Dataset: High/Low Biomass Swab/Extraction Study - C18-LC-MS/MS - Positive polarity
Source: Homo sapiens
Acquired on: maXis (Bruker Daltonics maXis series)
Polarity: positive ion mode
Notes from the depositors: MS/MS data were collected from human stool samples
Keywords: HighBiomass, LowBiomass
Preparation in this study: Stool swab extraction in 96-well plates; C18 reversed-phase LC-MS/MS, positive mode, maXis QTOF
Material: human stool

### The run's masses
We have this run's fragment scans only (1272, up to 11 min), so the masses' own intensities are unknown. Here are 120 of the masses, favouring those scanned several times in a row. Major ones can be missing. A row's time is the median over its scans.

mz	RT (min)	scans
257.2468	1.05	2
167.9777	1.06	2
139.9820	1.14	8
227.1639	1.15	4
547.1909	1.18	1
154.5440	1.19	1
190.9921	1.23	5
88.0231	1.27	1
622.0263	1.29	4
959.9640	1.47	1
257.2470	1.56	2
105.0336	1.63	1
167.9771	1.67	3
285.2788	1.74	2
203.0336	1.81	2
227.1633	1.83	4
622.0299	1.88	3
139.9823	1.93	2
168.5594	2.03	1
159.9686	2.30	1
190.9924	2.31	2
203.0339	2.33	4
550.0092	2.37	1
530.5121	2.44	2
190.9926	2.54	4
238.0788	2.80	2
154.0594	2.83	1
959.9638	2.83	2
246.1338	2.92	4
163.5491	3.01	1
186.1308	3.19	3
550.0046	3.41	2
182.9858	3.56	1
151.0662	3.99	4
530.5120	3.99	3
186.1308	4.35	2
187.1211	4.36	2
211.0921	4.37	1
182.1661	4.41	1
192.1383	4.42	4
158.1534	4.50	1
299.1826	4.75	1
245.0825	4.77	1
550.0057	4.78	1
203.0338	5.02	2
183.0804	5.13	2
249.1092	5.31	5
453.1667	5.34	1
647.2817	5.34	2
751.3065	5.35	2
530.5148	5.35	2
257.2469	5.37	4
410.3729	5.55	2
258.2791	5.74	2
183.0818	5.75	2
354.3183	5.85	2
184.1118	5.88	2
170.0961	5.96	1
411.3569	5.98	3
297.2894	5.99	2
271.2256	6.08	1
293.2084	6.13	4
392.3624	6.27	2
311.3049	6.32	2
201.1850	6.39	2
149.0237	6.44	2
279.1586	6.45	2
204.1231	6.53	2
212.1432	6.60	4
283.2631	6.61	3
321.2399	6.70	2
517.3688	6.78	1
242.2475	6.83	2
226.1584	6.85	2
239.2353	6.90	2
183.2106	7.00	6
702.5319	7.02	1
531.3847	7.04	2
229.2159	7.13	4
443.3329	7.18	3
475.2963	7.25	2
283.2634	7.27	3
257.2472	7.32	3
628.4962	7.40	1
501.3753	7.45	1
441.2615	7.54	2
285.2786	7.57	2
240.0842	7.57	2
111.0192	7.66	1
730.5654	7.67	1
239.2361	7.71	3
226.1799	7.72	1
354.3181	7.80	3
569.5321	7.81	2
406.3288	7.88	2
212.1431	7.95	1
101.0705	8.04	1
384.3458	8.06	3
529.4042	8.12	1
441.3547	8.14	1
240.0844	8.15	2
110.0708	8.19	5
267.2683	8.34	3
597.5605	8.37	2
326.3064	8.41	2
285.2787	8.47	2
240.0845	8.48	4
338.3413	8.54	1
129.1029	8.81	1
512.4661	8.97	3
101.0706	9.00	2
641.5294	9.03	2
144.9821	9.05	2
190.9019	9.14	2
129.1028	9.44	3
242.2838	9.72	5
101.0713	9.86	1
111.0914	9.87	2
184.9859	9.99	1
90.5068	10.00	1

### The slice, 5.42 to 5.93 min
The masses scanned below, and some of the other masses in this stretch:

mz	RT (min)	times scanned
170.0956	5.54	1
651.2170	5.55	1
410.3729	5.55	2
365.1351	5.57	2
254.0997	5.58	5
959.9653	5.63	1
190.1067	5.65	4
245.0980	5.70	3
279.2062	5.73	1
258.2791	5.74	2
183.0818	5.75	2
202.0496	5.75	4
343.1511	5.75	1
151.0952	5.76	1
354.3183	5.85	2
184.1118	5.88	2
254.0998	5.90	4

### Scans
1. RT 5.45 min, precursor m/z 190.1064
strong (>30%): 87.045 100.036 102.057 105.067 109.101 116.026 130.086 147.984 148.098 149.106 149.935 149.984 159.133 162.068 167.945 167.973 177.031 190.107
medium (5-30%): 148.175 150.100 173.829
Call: Best ion formula, uncertain: C8H16NO4+. This scan alone may not settle the call. Some main peaks are unassigned, so the spectrum may be mixed.

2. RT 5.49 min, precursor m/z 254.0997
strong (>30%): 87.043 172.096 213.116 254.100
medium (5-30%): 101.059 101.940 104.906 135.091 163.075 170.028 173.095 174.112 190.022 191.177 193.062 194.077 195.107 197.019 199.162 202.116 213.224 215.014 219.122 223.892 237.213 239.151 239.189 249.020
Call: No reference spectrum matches. Formula: undetermined. Losses from the precursor: C2H4O2 to 194.077. By mass alone: 87.043 C4H7O2+.

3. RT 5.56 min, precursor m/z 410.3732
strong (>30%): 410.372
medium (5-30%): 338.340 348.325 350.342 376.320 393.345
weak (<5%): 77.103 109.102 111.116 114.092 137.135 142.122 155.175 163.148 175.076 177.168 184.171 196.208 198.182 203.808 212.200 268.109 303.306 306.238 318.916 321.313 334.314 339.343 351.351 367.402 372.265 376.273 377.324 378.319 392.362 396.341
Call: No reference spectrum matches. Ranked ion formulas (unconfirmed): C24H48N3O2+ 0.72. Top candidate: [M+H]+ of C24H47N3O2. Under C24H48N3O2+: peaks explained: 393.345 C24H45N2O2+, 392.362 C24H46N3O+, 350.342 C23H44NO+, 348.325 C23H42NO+, 338.340 C22H44NO+, 334.314 C22H40NO+, 321.313 C22H41O+, 303.306 C22H39+, 212.200 C13H26NO+, 196.208 C13H26N+, 184.171 C11H22NO+, 175.076 C11H11O2+, 163.148 C12H19+, 142.122 C8H16NO+, 114.092 C6H12NO+, 111.116 C8H15+, 109.102 C8H13+. Losses from the precursor: NH3 to 393.345, H2O to 392.362.

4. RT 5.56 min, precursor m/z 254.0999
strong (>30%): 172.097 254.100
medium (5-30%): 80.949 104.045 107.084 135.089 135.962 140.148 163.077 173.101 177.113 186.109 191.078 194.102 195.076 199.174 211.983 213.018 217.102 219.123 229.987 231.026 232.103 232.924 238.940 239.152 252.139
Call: Best ion formula, uncertain: C10H17NNaO5+. This scan alone may not settle the call.

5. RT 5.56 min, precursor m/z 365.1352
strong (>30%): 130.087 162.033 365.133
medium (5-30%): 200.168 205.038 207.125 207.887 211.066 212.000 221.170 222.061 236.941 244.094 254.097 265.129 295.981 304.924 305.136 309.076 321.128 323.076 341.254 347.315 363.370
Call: Best ion formula, uncertain: C20H22NaO5+. This ion alone may not settle the call. Some main peaks are unassigned, so the spectrum may be mixed.

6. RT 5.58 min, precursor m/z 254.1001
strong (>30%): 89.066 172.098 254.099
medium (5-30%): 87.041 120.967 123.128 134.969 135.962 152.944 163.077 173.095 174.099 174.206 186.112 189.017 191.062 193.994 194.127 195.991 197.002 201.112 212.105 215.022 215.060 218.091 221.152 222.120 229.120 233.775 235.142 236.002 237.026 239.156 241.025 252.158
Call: Best ion formula, uncertain: C10H17NNaO5+. This scan alone may not settle the call. Some main peaks are unassigned, so the spectrum may be mixed.

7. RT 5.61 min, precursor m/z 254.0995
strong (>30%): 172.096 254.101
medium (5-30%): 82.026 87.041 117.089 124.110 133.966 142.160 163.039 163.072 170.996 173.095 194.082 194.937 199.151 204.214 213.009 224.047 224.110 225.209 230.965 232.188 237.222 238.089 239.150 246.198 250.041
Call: Best ion formula, uncertain: C10H17NNaO5+. This scan alone may not settle the call. Some main peaks are unassigned, so the spectrum may be mixed.

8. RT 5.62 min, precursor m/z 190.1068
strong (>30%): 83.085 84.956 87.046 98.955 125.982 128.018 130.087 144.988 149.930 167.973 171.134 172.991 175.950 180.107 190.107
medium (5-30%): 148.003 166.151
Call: Best ion formula, uncertain: C8H16NO4+. This scan alone may not settle the call. Some main peaks are unassigned, so the spectrum may be mixed.

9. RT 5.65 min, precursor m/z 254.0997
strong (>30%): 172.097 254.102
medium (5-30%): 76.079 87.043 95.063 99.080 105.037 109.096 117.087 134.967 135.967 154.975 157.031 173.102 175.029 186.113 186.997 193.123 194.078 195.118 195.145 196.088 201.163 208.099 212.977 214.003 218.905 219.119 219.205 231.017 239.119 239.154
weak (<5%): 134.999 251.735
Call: Best ion formula, uncertain: C10H17NNaO5+. This scan alone may not settle the call. Some main peaks are unassigned, so the spectrum may be mixed.

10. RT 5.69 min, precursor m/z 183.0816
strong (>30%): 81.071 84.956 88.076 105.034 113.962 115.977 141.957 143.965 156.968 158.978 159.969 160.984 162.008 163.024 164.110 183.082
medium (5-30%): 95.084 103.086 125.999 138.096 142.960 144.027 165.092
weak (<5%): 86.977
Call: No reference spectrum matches. Formula: undetermined. Losses from the precursor: C6H6 to 105.034. By mass alone: 88.076 C4H10NO+.

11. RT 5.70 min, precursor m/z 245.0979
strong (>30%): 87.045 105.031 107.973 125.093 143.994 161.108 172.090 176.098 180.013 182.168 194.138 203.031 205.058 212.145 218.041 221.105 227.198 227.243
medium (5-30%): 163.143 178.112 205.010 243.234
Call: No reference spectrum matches. Formula: undetermined. By mass alone: 87.045 C4H7O2+.

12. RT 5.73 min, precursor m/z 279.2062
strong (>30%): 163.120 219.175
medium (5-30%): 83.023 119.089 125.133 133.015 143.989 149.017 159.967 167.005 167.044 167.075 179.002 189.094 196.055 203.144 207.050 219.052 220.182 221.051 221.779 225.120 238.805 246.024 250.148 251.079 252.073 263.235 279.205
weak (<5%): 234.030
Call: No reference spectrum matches. Formula: undetermined. By mass alone: 125.133 C9H17+, 83.023 C3H3N2O+.

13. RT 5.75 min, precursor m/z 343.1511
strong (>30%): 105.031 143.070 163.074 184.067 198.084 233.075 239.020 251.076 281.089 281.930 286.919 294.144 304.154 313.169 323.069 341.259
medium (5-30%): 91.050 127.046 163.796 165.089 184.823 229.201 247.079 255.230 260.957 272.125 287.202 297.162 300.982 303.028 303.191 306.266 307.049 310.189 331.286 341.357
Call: Best ion formula, uncertain: C20H23O5+. This scan alone may not settle the call. Some main peaks are unassigned, so the spectrum may be mixed.

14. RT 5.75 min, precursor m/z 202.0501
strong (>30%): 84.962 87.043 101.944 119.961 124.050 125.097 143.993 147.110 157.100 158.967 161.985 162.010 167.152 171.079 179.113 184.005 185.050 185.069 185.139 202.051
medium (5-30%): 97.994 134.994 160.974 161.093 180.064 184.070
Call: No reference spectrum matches. Formula: undetermined.

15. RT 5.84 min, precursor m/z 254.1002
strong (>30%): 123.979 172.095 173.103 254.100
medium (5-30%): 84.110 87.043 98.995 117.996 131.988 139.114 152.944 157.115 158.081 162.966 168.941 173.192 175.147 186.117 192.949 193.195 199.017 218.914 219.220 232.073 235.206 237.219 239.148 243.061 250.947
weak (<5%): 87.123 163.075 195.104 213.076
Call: Best ion formula, uncertain: C10H17NNaO5+. This scan alone may not settle the call.

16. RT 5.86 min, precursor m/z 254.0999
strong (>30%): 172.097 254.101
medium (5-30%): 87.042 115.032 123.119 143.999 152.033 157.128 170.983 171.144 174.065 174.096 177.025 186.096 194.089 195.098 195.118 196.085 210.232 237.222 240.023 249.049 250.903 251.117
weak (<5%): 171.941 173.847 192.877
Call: Best ion formula, uncertain: C10H17NNaO5+. This scan alone may not settle the call.

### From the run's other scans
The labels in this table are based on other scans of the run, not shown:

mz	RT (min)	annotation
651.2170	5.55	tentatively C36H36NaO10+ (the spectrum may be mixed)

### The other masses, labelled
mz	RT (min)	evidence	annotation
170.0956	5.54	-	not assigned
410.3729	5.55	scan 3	not assigned
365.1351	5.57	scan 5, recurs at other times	tentatively C20H22NaO5+ (the spectrum may be mixed) (perhaps background, or a peak's tail)
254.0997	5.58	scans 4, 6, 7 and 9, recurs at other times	tentatively C10H17NNaO5+ (perhaps background, or a peak's tail)
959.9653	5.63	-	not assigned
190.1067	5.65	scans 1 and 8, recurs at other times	tentatively C8H16NO4+ (the spectrum may be mixed) (perhaps background, or a peak's tail)
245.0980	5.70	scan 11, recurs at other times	not assigned (perhaps background, or a peak's tail)
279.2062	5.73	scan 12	not assigned
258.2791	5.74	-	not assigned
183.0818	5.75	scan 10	not assigned
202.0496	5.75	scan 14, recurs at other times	not assigned (perhaps background, or a peak's tail)
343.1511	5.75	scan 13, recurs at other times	tentatively C20H23O5+ (the spectrum may be mixed) (perhaps background, or a peak's tail)
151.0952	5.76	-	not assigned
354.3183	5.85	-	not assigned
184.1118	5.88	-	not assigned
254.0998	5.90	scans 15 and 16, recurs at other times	tentatively C10H17NNaO5+ (perhaps background, or a peak's tail)